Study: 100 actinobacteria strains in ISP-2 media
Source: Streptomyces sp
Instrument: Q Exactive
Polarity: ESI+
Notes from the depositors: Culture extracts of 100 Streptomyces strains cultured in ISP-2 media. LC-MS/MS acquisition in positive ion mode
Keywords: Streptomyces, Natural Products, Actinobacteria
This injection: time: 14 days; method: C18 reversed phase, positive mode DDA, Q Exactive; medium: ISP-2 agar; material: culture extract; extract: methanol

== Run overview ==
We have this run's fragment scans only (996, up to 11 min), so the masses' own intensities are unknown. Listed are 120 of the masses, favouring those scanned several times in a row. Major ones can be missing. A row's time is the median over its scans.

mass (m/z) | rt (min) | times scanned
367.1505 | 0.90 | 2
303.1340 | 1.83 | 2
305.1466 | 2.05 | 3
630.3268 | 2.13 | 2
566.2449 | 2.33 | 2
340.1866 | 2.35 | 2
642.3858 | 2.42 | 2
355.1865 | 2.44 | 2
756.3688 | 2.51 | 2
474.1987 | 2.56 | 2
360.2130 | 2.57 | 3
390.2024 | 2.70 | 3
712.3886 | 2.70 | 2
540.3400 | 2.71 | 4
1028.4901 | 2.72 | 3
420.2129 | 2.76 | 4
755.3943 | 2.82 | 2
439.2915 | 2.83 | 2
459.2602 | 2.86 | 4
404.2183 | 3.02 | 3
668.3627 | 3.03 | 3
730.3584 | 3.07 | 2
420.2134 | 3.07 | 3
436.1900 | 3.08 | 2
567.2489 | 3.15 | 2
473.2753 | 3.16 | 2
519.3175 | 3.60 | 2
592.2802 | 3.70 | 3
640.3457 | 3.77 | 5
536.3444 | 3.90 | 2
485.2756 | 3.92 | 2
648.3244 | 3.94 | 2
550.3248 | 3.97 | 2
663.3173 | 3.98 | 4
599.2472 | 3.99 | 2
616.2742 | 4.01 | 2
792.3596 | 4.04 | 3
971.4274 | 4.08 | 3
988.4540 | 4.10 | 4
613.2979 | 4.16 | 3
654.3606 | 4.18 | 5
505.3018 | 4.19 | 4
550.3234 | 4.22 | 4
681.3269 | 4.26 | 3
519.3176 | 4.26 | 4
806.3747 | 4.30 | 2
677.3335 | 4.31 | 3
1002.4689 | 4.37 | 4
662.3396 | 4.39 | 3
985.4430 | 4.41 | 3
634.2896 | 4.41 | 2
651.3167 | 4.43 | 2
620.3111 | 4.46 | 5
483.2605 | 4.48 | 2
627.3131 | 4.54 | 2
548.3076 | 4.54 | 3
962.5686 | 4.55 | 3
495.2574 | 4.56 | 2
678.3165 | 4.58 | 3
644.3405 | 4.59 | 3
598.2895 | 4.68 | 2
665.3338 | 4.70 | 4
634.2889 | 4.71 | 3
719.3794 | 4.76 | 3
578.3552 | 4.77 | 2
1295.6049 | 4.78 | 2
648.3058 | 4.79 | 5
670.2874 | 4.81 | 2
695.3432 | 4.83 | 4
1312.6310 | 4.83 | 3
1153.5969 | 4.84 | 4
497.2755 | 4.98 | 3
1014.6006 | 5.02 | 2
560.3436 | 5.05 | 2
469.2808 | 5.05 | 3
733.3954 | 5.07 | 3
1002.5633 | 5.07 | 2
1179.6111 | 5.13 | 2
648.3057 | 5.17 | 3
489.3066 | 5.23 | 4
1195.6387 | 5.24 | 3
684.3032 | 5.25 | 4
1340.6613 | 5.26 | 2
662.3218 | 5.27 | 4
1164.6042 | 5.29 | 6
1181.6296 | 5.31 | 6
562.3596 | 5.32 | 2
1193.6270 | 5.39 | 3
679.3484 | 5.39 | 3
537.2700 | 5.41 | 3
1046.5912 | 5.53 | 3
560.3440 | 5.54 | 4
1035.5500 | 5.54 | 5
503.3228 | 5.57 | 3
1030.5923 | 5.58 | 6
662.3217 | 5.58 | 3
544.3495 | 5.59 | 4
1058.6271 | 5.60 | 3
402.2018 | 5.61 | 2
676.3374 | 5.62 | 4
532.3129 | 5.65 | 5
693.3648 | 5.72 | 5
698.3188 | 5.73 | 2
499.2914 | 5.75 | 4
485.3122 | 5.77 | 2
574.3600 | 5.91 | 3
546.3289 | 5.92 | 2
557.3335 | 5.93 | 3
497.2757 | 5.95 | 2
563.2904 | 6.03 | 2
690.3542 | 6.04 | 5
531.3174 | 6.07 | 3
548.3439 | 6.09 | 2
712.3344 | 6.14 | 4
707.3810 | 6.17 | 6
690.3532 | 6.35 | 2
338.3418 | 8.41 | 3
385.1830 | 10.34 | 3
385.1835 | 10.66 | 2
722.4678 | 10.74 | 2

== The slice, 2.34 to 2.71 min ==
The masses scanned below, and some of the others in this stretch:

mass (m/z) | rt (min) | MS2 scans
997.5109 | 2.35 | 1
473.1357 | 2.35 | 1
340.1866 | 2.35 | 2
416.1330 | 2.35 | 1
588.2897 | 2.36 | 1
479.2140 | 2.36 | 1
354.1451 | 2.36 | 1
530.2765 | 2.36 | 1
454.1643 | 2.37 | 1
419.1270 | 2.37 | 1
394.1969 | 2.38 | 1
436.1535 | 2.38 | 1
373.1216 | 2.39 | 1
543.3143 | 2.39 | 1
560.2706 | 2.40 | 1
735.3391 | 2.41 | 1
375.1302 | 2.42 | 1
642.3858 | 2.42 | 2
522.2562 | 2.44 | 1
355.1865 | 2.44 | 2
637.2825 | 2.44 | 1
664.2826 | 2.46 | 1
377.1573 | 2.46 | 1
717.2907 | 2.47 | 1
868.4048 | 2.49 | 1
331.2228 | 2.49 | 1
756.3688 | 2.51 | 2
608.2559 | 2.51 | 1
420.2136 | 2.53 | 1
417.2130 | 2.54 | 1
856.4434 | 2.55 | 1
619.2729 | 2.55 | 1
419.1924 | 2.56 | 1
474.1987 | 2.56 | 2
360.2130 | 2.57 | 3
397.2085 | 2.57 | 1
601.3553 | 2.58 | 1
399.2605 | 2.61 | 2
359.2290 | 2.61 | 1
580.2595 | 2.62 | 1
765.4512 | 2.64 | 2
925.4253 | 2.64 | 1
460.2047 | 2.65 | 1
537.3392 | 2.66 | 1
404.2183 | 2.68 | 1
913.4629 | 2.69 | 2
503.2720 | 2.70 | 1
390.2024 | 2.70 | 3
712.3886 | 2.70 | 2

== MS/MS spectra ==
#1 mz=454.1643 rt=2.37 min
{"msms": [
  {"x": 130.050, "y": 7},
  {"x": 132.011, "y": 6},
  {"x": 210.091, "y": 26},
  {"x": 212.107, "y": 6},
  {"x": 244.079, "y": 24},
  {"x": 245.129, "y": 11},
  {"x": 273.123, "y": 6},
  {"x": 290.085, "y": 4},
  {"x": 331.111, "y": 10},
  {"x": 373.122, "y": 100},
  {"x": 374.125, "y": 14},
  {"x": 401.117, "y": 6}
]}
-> Ranked ion formulas (unconfirmed): C20H28N3O7S+, score 0.54. Top candidate: [M+H]+ of C20H27N3O7S. Assuming C20H28N3O7S+: peaks explained: 401.117 C20H21N2O5S+, 373.122 C19H21N2O4S+, 331.111 C17H19N2O3S+, 290.085 C15H16NO3S+, 273.123 C15H17N2O3+, 245.129 C14H17N2O2+, 244.079 C14H14NOS+, 132.011 C4H6NO2S+, 130.050 C5H8NO3+.

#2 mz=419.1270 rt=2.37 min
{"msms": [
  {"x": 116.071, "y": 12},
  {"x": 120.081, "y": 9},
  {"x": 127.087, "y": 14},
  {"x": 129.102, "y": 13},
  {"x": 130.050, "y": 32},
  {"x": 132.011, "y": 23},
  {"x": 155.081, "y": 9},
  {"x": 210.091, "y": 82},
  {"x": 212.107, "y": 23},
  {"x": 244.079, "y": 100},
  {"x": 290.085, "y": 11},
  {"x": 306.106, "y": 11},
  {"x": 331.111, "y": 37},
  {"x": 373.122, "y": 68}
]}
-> Likely formula C20H22N2O6S ([M+H]+, ion C20H23N2O6S+). Likely class: Carboxylic acids and derivatives.
Peak assignments: m/z 116.071 C5H10NO2+; m/z 127.087 C6H11N2O+; m/z 129.102 C6H13N2O+; m/z 130.050 C5H8NO3+; m/z 132.011 C4H6NO2S+; m/z 155.081 C7H11N2O2+; m/z 210.091 C14H12NO+; m/z 212.107 C14H14NO+; m/z 244.079 C14H14NOS+; m/z 290.085 C15H16NO3S+; m/z 331.111 C17H19N2O3S+ (C3H4O3 lost); m/z 373.122 C19H21N2O4S+ (CH2O2 lost)

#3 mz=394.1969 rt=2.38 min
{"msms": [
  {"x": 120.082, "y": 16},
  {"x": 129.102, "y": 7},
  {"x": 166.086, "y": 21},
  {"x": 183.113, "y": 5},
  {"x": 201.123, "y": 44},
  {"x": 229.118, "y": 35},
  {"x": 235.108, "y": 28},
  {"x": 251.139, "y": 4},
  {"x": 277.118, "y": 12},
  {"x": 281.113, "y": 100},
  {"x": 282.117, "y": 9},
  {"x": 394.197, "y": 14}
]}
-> [M+H]+ of C19H27N3O6; a weak lead is Leu-Asp-Phe, CC(C)CC(N)C(=O)NC(CC(=O)O)C(=O)NC(Cc1ccccc1)C(=O)O or something close to it.
Peak assignments: m/z 129.102 C6H13N2O+; m/z 166.086 C9H12NO2+; m/z 183.113 C9H15N2O2+; m/z 201.123 C9H17N2O3+; m/z 229.118 C10H17N2O4+; m/z 235.108 C12H15N2O3+; m/z 251.139 C13H19N2O3+; m/z 277.118 C14H17N2O4+; m/z 281.113 C13H17N2O5+; m/z 394.197 C19H28N3O6+ precursor

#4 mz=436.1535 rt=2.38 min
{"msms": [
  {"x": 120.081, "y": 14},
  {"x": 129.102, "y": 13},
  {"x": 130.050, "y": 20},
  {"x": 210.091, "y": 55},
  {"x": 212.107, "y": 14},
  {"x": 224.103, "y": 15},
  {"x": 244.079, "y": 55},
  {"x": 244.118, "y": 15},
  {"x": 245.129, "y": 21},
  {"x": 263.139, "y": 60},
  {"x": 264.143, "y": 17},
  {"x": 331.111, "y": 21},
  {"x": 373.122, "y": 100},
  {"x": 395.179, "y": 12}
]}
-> Comes out with scan 2, and the two masses fit one molecule, C20H22N2O6S, as [M+H]+ there and [M+NH4]+ here. That would make the ion C20H26N3O6S+.
Peak assignments: m/z 129.102 C6H13N2O+; m/z 130.050 C5H8NO3+; m/z 224.103 C10H14N3O3+; m/z 244.079 C14H14NOS+; m/z 244.118 C11H18NO5+; m/z 245.129 C14H17N2O2+; m/z 263.139 C14H19N2O3+; m/z 331.111 C17H19N2O3S+; m/z 373.122 C19H21N2O4S+ (CH5NO2 lost)

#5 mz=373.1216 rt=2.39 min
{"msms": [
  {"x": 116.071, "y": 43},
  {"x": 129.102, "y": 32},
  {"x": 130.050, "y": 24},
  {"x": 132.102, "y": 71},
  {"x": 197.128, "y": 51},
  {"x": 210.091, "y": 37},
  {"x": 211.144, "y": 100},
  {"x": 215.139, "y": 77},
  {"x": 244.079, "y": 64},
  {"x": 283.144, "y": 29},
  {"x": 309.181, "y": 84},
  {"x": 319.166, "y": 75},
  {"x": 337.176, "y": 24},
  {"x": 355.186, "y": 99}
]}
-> Losses from the precursor: C5H7NO3 to 244.079. Low-mass fragments fit 132.102 C6H14NO2+, 130.050 C5H8NO3+, 116.071 C5H10NO2+.

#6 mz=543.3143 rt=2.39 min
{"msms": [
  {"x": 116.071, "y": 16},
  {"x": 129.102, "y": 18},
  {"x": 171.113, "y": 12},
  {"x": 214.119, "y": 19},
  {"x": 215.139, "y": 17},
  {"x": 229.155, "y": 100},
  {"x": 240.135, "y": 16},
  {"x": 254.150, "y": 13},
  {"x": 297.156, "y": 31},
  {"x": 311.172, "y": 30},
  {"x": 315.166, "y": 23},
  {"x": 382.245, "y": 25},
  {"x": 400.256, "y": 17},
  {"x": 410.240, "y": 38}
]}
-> Likely formula C24H42N6O8 ([M+H]+, ion C24H43N6O8+).
Peak assignments: m/z 116.071 C5H10NO2+; m/z 129.102 C6H13N2O+; m/z 171.113 C8H15N2O2+; m/z 214.119 C9H16N3O3+; m/z 215.139 C10H19N2O3+; m/z 229.155 C11H21N2O3+; m/z 240.135 C11H18N3O3+; m/z 254.150 C12H20N3O3+; m/z 315.166 C13H23N4O5+; m/z 400.256 C18H34N5O5+; m/z 410.240 C19H32N5O5+

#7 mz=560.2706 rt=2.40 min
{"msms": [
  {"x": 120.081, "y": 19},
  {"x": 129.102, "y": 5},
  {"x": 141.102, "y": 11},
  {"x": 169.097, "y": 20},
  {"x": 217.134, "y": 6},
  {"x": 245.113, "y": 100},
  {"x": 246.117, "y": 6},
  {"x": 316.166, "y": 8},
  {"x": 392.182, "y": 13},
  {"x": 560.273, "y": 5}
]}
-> Likely CC(N)C(=O)N1CCCC1C(=O)NC(Cc1ccccc1)C(=O)N1CCCC1C(=O)NC(CCC(=O)O)C(=O)O or a close isomer (C27H37N5O8, [M+H]+). Likely class: Polypeptides.
Peak assignments: m/z 129.102 C6H13N2O+; m/z 141.102 C7H13N2O+; m/z 169.097 C8H13N2O2+; m/z 217.134 C13H17N2O+; m/z 245.113 C10H17N2O5+; m/z 316.166 C17H22N3O3+; m/z 392.182 C19H26N3O6+; m/z 560.273 C27H38N5O8+ precursor

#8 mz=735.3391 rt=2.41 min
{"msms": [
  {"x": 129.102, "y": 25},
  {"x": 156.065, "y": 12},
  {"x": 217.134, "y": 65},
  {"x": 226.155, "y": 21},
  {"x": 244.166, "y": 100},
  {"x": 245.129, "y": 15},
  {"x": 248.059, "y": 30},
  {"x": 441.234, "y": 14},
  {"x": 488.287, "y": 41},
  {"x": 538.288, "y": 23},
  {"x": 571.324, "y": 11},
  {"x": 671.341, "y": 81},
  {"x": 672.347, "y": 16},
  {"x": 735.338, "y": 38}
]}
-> Ranked ion formulas (unconfirmed): C42H47N4O8+, score 0.16. Low-mass fragments fit 129.102 C6H13N2O+.

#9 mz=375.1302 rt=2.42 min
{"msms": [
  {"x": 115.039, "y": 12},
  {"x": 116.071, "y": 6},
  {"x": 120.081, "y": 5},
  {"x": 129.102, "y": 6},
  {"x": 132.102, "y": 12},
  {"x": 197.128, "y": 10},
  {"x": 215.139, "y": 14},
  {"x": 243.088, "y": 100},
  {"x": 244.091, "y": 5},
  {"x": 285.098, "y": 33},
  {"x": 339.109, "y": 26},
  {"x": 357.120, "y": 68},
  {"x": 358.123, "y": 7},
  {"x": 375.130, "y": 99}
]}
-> Ion formula probably C17H19N4O6+. Likely class: Pteridines and derivatives.
Possible structures for C17H18N4O6 [M+H]+ (probability): 33% Vitamin B2 aldehyde, Cc1cc2nc3c(=O)[nH]c(=O)nc-3n(CC(O)C(O)C(O)C=O)c2cc1C; 13% Cc1cc2nc3c(=O)[nH]c(=O)nc-3n(CC3OC(O)C(O)C3O)c2cc1C; 54% something else
Peak assignments: m/z 115.039 C5H7O3+; m/z 116.071 C5H10NO2+; m/z 129.102 C6H13N2O+; m/z 243.088 C12H11N4O2+; m/z 285.098 C14H13N4O3+ (C3H6O3 lost); m/z 339.109 C17H15N4O4+ (2 H2O lost); m/z 357.120 C17H17N4O5+ (H2O lost); m/z 375.130 C17H19N4O6+ precursor

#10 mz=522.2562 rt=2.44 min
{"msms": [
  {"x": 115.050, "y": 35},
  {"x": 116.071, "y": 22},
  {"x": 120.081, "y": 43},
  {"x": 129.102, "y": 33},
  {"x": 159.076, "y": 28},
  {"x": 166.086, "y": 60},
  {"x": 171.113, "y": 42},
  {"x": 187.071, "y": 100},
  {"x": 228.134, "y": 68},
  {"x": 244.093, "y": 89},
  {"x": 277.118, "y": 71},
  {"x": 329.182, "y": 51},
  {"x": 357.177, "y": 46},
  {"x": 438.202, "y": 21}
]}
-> Low-mass fragments fit 171.113 C8H15N2O2+, 159.076 C6H11N2O3+, 129.102 C6H13N2O+, 116.071 C5H10NO2+, 115.050 C4H7N2O2+.

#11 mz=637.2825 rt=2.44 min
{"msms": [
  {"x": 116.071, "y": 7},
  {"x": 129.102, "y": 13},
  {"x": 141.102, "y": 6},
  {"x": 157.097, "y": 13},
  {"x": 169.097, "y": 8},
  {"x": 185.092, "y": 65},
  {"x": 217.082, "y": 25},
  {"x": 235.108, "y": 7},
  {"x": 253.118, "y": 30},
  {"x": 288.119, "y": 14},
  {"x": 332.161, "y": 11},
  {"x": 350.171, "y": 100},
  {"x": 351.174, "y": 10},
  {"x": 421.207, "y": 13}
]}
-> Likely formula C28H40N6O11 ([M+H]+, ion C28H41N6O11+). Likely class: Polypeptides.
Possible structures for C28H40N6O11 [M+H]+ (probability): 10% CC(NC(=O)C(CC(=O)O)NC(=O)C(N)C(C)O)C(=O)N1CCCC1C(=O)NC(CO)C(=O)NC(Cc1ccccc1)C(=O)O (in silico); 90% something else
Peak assignments: m/z 116.071 C5H10NO2+; m/z 129.102 C6H13N2O+; m/z 141.102 C7H13N2O+; m/z 157.097 C7H13N2O2+; m/z 169.097 C8H13N2O2+; m/z 185.092 C8H13N2O3+; m/z 235.108 C12H15N2O3+; m/z 288.119 C11H18N3O6+; m/z 332.161 C17H22N3O4+; m/z 350.171 C17H24N3O5+

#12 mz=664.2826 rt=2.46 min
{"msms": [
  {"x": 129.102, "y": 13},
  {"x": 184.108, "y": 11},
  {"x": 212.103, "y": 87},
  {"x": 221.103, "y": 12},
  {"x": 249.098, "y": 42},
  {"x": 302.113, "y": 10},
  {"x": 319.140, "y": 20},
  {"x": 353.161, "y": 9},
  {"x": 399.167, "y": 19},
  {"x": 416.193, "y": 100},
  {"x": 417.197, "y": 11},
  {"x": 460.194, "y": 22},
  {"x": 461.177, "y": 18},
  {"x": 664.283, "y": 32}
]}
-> Likely formula C31H37N9O8 ([M+H]+, ion C31H38N9O8+). Likely class: Carboxylic acids and derivatives.
Peak assignments: m/z 129.102 C6H13N2O+; m/z 184.108 C8H14N3O2+; m/z 212.103 C9H14N3O3+; m/z 221.103 C10H13N4O2+; m/z 249.098 C11H13N4O3+; m/z 664.283 C31H38N9O8+ precursor

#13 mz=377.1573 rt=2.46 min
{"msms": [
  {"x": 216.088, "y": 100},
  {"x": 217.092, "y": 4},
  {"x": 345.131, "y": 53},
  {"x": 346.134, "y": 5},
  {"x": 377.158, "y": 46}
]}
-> Ion formula probably C20H25O7+. This spectrum alone may not be enough to confirm it. Some main peaks are unassigned, so the spectrum may be mixed.

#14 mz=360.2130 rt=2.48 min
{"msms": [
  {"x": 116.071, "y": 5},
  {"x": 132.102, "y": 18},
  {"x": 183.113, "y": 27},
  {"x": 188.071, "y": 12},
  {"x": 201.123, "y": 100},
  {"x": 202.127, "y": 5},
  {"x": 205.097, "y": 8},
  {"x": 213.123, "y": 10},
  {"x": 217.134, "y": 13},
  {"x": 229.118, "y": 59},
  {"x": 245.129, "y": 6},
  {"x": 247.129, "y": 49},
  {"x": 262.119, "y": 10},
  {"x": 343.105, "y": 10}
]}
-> Likely formula C16H29N3O6 ([M+H]+, ion C16H30N3O6+).
Peak assignments: m/z 116.071 C5H10NO2+; m/z 132.102 C6H14NO2+; m/z 183.113 C9H15N2O2+; m/z 188.071 C11H10NO2+; m/z 201.123 C9H17N2O3+; m/z 213.123 C10H17N2O3+; m/z 217.134 C13H17N2O+; m/z 229.118 C10H17N2O4+; m/z 245.129 C14H17N2O2+; m/z 247.129 C10H19N2O5+; m/z 262.119 C13H16N3O3+

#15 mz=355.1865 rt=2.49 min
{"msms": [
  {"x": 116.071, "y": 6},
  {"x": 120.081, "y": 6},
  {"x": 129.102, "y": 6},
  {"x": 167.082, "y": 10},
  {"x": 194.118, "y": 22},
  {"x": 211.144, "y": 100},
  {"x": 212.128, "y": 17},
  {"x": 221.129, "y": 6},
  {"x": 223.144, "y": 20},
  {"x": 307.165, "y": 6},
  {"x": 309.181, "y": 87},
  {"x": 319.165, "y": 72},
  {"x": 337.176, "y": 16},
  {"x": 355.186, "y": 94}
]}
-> [M+H]+ of C17H26N2O6; a weak lead is CC(C)CC1C(=O)N2CCCC2C2(O)OC(C(=O)O)(C(C)C)C(=O)N12 or something close to it.
Possible structures for C17H26N2O6 [M+H]+ (probability): 27% CC(C)CC1C(=O)N2CCCC2C2(O)OC(C(=O)O)(C(C)C)C(=O)N12; 73% something else
Peak assignments: m/z 116.071 C5H10NO2+; m/z 129.102 C6H13N2O+; m/z 167.082 C8H11N2O2+; m/z 194.118 C11H16NO2+; m/z 211.144 C11H19N2O2+; m/z 212.128 C11H18NO3+; m/z 221.129 C12H17N2O2+; m/z 223.144 C12H19N2O2+; m/z 307.165 C16H23N2O4+ (CH4O2 lost); m/z 309.181 C16H25N2O4+ (CH2O2 lost); m/z 319.165 C17H23N2O4+ (2 H2O lost); m/z 337.176 C17H25N2O5+ (H2O lost); m/z 355.186 C17H27N2O6+ precursor

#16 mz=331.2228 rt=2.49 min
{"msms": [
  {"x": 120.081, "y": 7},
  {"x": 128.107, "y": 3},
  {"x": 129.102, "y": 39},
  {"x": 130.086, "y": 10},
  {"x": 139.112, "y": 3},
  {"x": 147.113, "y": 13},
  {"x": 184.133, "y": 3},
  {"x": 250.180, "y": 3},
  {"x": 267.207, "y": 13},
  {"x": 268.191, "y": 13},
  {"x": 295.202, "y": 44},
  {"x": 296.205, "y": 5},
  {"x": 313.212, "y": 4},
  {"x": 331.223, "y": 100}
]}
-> Likely formula C16H30N2O5 ([M+H]+, ion C16H31N2O5+).
Peak assignments: m/z 128.107 C7H14NO+; m/z 129.102 C6H13N2O+; m/z 130.086 C6H12NO2+; m/z 139.112 C9H15O+; m/z 147.113 C6H15N2O2+; m/z 184.133 C10H18NO2+; m/z 250.180 C15H24NO2+; m/z 267.207 C15H27N2O2+ (CH2O2 + H2O lost); m/z 268.191 C15H26NO3+ (CH5NO2 lost); m/z 295.202 C16H27N2O3+ (2 H2O lost); m/z 313.212 C16H29N2O4+ (H2O lost); m/z 331.223 C16H31N2O5+ precursor

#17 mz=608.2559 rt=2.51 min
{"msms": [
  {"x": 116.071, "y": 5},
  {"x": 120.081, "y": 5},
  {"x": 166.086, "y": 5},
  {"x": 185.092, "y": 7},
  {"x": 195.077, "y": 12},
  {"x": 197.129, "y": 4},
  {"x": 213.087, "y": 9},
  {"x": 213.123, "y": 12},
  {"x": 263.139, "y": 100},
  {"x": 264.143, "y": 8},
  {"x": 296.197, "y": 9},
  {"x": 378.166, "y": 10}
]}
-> Likely formula C27H37N5O11 ([M+H]+, ion C27H38N5O11+). Likely class: Polypeptides.
Possible structures for C27H37N5O11 [M+H]+ (probability): 14% CC(O)C(NC(=O)C(N)CCC(=O)O)C(=O)NC(CC(=O)O)C(=O)N1CCCC1C(=O)NC(Cc1ccccc1)C(=O)O (in silico); 86% something else
Peak assignments: m/z 116.071 C5H10NO2+; m/z 166.086 C9H12NO2+; m/z 185.092 C8H13N2O3+; m/z 195.077 C9H11N2O3+; m/z 197.129 C10H17N2O2+; m/z 213.087 C9H13N2O4+; m/z 213.123 C10H17N2O3+; m/z 263.139 C14H19N2O3+; m/z 296.197 C15H26N3O3+; m/z 378.166 C18H24N3O6+

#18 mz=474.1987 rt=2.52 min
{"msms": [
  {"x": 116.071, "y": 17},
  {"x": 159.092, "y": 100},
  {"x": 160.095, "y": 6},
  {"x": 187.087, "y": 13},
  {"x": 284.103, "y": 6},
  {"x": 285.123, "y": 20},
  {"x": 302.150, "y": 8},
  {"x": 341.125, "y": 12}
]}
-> Likely formula C22H27N5O7 ([M+H]+, ion C22H28N5O7+). Likely class: Carboxylic acids and derivatives.
Possible structures for C22H27N5O7 [M+H]+ (probability): 22% NCC(=O)NC(CC(=O)O)C(=O)NC(Cc1c[nH]c2ccccc12)C(=O)N1CCCC1C(=O)O (in silico); 78% something else
Peak assignments: m/z 116.071 C5H10NO2+; m/z 159.092 C10H11N2+; m/z 187.087 C11H11N2O+; m/z 284.103 C15H14N3O3+; m/z 285.123 C16H17N2O3+; m/z 302.150 C16H20N3O3+; m/z 341.125 C17H17N4O4+

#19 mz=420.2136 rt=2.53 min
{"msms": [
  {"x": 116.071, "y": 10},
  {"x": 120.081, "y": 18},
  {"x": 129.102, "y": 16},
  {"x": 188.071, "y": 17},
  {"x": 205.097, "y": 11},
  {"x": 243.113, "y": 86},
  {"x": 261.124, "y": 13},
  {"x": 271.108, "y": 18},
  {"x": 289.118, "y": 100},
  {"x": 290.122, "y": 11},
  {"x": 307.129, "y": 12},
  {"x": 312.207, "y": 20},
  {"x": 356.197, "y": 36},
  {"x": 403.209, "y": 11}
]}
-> Ion formula probably C21H30N3O6+. This scan alone may not settle the call.
Peak assignments: m/z 116.071 C5H10NO2+; m/z 129.102 C6H13N2O+; m/z 188.071 C11H10NO2+; m/z 205.097 C11H13N2O2+; m/z 243.113 C14H15N2O2+; m/z 261.124 C14H17N2O3+; m/z 271.108 C15H15N2O3+; m/z 289.118 C15H17N2O4+; m/z 307.129 C15H19N2O5+; m/z 312.207 C19H26N3O+; m/z 356.197 C20H26N3O3+ (CH2O2 + H2O lost); m/z 403.209 C21H29N3O5+•

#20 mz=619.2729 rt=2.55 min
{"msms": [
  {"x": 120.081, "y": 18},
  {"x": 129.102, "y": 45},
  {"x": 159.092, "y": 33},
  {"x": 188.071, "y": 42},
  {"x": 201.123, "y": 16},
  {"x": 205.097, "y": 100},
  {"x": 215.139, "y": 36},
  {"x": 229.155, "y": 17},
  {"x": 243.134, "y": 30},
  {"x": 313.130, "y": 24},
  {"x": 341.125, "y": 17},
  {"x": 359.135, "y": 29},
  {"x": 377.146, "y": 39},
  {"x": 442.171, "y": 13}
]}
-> Likely formula C28H38N6O10 ([M+H]+, ion C28H39N6O10+). Likely class: Polypeptides.
Peak assignments: m/z 129.102 C6H13N2O+; m/z 159.092 C10H11N2+; m/z 188.071 C11H10NO2+; m/z 201.123 C9H17N2O3+; m/z 205.097 C11H13N2O2+; m/z 215.139 C10H19N2O3+; m/z 229.155 C11H21N2O3+; m/z 341.125 C17H17N4O4+

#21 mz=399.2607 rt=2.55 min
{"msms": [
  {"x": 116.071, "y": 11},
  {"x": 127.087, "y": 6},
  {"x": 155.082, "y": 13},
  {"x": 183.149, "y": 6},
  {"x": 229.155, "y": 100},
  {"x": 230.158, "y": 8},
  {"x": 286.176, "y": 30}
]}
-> Likely formula C19H34N4O5 ([M+H]+, ion C19H35N4O5+). Likely class: Polypeptides.
Peak assignments: m/z 116.071 C5H10NO2+; m/z 127.087 C6H11N2O+; m/z 155.082 C7H11N2O2+; m/z 183.149 C10H19N2O+; m/z 229.155 C11H21N2O3+; m/z 286.176 C13H24N3O4+

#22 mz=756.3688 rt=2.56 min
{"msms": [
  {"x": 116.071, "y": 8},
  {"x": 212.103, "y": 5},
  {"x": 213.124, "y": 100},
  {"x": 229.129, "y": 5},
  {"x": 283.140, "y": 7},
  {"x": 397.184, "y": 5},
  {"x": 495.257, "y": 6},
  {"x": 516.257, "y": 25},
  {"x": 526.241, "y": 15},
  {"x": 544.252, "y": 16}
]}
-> Best formula C41H47F2N7O5 as [M+H]+; not identified further.
Peak assignments: m/z 116.071 C5H10NO2+; m/z 229.129 C9H17N4O3+

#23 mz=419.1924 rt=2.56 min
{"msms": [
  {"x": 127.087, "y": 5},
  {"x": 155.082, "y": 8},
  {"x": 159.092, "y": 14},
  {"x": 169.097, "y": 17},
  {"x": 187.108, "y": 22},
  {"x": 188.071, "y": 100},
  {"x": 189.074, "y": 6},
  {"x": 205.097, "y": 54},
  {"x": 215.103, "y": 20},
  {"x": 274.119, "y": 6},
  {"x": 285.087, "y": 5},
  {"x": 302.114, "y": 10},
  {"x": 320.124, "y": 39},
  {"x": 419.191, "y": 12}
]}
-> [M+H]+ of C20H26N4O6; a weak lead is CC(C)C(N)C(=O)NC(CC(=O)O)C(=O)NC(Cc1c[nH]c2ccccc12)C(=O)O or something close to it. Likely class: Polypeptides.
Possible structures for C20H26N4O6 [M+H]+ (probability): 42% CC(C)C(N)C(=O)NC(CC(=O)O)C(=O)NC(Cc1c[nH]c2ccccc12)C(=O)O; 58% something else
Peak assignments: m/z 127.087 C6H11N2O+; m/z 155.082 C7H11N2O2+; m/z 159.092 C10H11N2+; m/z 169.097 C8H13N2O2+; m/z 187.108 C8H15N2O3+; m/z 188.071 C11H10NO2+; m/z 205.097 C11H13N2O2+; m/z 215.103 C9H15N2O4+; m/z 274.119 C14H16N3O3+; m/z 285.087 C15H13N2O4+; m/z 302.114 C15H16N3O4+; m/z 320.124 C15H18N3O5+ (C5H9NO lost); m/z 419.191 C20H27N4O6+ precursor

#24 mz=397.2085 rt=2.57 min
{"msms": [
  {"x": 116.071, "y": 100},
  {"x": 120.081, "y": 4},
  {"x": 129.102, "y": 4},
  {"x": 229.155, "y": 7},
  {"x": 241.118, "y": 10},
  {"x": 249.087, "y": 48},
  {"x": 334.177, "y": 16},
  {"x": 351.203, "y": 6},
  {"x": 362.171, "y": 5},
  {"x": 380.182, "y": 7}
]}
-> The ion is C18H29N4O6+.
Peak assignments: m/z 116.071 C5H10NO2+; m/z 129.102 C6H13N2O+; m/z 229.155 C11H21N2O3+; m/z 241.118 C11H17N2O4+; m/z 249.087 C12H13N2O4+; m/z 334.177 C17H24N3O4+ (CH5NO2 lost); m/z 351.203 C17H27N4O4+ (CH2O2 lost); m/z 362.171 C18H24N3O5+ (H2O + NH3 lost); m/z 380.182 C18H26N3O6+ (NH3 lost)

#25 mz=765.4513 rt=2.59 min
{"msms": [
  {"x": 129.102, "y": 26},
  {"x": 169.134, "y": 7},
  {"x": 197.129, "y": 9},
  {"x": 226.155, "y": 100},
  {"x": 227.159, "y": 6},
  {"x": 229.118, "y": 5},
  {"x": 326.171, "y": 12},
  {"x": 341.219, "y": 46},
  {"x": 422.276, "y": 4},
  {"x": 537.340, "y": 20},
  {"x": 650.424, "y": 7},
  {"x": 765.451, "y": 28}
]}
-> Likely formula C36H60N8O10 ([M+H]+, ion C36H61N8O10+). Likely class: Carboxylic acids and derivatives.
Peak assignments: m/z 129.102 C6H13N2O+; m/z 169.134 C9H17N2O+; m/z 197.129 C10H17N2O2+; m/z 226.155 C11H20N3O2+; m/z 229.118 C10H17N2O4+; m/z 650.424 C32H56N7O7+; m/z 765.451 C36H61N8O10+ precursor

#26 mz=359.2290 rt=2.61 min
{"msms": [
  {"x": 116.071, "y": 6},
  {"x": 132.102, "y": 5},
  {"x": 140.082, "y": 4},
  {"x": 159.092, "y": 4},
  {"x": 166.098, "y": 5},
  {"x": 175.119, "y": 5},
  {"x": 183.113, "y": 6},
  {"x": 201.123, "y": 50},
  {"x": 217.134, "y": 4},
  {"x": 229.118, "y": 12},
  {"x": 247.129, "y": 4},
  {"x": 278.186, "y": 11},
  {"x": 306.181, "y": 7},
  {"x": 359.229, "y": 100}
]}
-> Likely formula C16H30N4O5 ([M+H]+, ion C16H31N4O5+).
Peak assignments: m/z 116.071 C5H10NO2+; m/z 132.102 C6H14NO2+; m/z 140.082 C6H10N3O+; m/z 159.092 C10H11N2+; m/z 166.098 C8H12N3O+; m/z 175.119 C6H15N4O2+; m/z 183.113 C9H15N2O2+; m/z 201.123 C9H17N2O3+; m/z 217.134 C13H17N2O+; m/z 229.118 C10H17N2O4+; m/z 247.129 C10H19N2O5+; m/z 278.186 C15H24N3O2+; m/z 306.181 C16H24N3O3+ (2 H2O + NH3 lost); m/z 359.229 C16H31N4O5+ precursor

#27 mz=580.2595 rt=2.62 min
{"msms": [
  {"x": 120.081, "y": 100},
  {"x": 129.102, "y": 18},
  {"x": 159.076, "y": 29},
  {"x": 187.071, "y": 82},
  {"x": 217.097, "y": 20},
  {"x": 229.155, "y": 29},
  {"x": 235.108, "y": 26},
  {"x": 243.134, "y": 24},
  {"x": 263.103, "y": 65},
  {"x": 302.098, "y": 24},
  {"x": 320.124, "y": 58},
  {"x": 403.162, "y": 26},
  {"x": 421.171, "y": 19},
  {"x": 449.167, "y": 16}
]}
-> Likely formula C26H37N5O10 ([M+H]+, ion C26H38N5O10+). Likely class: Polypeptides.
Peak assignments: m/z 129.102 C6H13N2O+; m/z 159.076 C6H11N2O3+; m/z 187.071 C7H11N2O4+; m/z 217.097 C12H13N2O2+; m/z 229.155 C11H21N2O3+; m/z 235.108 C12H15N2O3+; m/z 243.134 C11H19N2O4+; m/z 263.103 C13H15N2O4+; m/z 302.098 C11H16N3O7+; m/z 320.124 C15H18N3O5+; m/z 421.171 C19H25N4O7+; m/z 449.167 C20H25N4O8+

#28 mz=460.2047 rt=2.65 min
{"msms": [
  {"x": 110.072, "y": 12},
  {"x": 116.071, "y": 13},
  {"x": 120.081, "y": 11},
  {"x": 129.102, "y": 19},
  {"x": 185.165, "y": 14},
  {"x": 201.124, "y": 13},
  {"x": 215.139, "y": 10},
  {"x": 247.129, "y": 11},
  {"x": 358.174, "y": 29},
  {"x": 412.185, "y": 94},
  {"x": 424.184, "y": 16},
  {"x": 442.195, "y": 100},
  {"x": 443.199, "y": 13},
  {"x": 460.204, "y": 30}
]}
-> Ion formula probably C21H31N3NaO7+. Another ion of the same compound would help confirm this.
Peak assignments: m/z 110.072 C5H8N3+; m/z 116.071 C5H10NO2+; m/z 129.102 C6H13N2O+; m/z 185.165 C10H21N2O+; m/z 201.124 C9H17N2O3+; m/z 215.139 C10H19N2O3+; m/z 247.129 C10H19N2O5+; m/z 358.174 C17H25N3NaO4+; m/z 412.185 C20H27N3NaO5+ (CH4O2 lost); m/z 442.195 C21H29N3NaO6+ (H2O lost); m/z 460.204 C21H31N3NaO7+ precursor

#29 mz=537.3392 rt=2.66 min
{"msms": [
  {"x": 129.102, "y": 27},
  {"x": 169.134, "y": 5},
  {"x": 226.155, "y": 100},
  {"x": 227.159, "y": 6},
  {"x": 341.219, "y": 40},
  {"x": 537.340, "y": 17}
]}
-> Likely formula C26H44N6O6 ([M+H]+, ion C26H45N6O6+). Likely class: Polypeptides.
Possible structures for C26H44N6O6 [M+H]+ (probability): 17% CC(C)C(NC(=O)C1CCCN1)C(=O)N1CCCC1C(=O)NC(CCCCN)C(=O)N1CCCC1C(=O)O (in silico); 83% something else
Peak assignments: m/z 129.102 C6H13N2O+; m/z 169.134 C9H17N2O+; m/z 226.155 C11H20N3O2+; m/z 341.219 C16H29N4O4+; m/z 537.340 C26H45N6O6+ precursor

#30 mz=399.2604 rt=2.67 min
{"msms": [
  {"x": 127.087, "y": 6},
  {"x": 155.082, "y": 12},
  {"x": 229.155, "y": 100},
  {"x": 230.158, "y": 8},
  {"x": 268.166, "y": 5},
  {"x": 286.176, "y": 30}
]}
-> Likely formula C19H34N4O5 ([M+H]+, ion C19H35N4O5+). Likely class: Polypeptides.
Possible structures for C19H34N4O5 [M+H]+ (probability): 4% CC(C)CC(N)C(=O)NCC(=O)N1CCCC1C(=O)NC(CC(C)C)C(=O)O (in silico); 3% CCC(C)C(NC(=O)C1CCCN1C(=O)CNC(=O)C(N)CC(C)C)C(=O)O (in silico); 3% CCC(C)C(N)C(=O)NCC(=O)N1CCCC1C(=O)NC(CC(C)C)C(=O)O (in silico); 90% something else
Peak assignments: m/z 127.087 C6H11N2O+; m/z 155.082 C7H11N2O2+; m/z 229.155 C11H21N2O3+; m/z 268.166 C13H22N3O3+; m/z 286.176 C13H24N3O4+

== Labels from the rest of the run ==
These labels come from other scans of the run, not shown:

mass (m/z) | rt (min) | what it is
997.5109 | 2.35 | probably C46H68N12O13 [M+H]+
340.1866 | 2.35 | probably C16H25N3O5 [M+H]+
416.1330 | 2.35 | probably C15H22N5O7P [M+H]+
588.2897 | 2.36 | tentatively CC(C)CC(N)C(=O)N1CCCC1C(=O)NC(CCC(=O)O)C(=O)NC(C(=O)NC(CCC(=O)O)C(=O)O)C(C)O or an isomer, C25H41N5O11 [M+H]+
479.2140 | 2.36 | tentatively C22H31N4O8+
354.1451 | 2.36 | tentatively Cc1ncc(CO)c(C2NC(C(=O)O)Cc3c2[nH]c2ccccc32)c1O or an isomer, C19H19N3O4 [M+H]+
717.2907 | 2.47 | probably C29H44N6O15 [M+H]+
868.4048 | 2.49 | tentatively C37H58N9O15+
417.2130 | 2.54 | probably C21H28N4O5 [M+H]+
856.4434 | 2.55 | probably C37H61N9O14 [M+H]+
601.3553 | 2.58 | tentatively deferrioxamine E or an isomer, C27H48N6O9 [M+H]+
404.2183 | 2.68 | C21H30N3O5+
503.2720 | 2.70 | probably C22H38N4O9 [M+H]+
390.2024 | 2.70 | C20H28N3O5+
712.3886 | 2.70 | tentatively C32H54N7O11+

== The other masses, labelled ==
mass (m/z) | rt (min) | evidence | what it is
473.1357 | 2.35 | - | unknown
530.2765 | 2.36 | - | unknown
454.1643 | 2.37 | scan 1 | unknown
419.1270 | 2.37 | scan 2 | probably C20H22N2O6S [M+H]+
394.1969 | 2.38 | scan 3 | tentatively Leu-Asp-Phe or an isomer, C19H27N3O6 [M+H]+
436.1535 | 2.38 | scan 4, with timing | probably [M+NH4]+ of the molecule that gives 419.1270 (C20H22N2O6S)
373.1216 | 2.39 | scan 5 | unknown
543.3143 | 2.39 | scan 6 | probably C24H42N6O8 [M+H]+
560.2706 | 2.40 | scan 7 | likely CC(N)C(=O)N1CCCC1C(=O)NC(Cc1ccccc1)C(=O)N1CCCC1C(=O)NC(CCC(=O)O)C(=O)O or an isomer, C27H37N5O8 [M+H]+
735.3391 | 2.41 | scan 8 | unknown
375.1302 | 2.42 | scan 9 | tentatively C17H19N4O6+
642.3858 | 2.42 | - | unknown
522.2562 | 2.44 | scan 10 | unknown
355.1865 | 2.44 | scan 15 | tentatively CC(C)CC1C(=O)N2CCCC2C2(O)OC(C(=O)O)(C(C)C)C(=O)N12 or an isomer, C17H26N2O6 [M+H]+
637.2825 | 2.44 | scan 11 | probably C28H40N6O11 [M+H]+
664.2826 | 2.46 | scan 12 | probably C31H37N9O8 [M+H]+
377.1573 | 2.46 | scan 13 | tentatively C20H25O7+ (the spectrum may be mixed)
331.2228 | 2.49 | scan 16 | probably C16H30N2O5 [M+H]+
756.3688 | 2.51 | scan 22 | probably C41H47F2N7O5 [M+H]+
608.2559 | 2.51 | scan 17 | probably C27H37N5O11 [M+H]+
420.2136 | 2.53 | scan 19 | tentatively C21H30N3O6+
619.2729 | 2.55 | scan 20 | probably C28H38N6O10 [M+H]+
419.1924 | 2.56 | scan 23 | tentatively CC(C)C(N)C(=O)NC(CC(=O)O)C(=O)NC(Cc1c[nH]c2ccccc12)C(=O)O or an isomer, C20H26N4O6 [M+H]+
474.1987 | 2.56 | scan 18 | probably C22H27N5O7 [M+H]+
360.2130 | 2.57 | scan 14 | probably C16H29N3O6 [M+H]+
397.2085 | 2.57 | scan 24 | C18H29N4O6+
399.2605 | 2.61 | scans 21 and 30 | probably C19H34N4O5 [M+H]+
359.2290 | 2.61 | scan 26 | probably C16H30N4O5 [M+H]+
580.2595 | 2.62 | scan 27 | probably C26H37N5O10 [M+H]+
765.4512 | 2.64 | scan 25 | probably C36H60N8O10 [M+H]+
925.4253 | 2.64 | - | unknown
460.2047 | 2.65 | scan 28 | tentatively C21H31N3NaO7+
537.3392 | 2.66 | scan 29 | probably C26H44N6O6 [M+H]+
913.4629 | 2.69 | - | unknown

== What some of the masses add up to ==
- At 2.37 min, 2 masses probably come from one molecule, C20H22N2O6S: 419.1270 [M+H]+ and 436.1535 [M+NH4]+.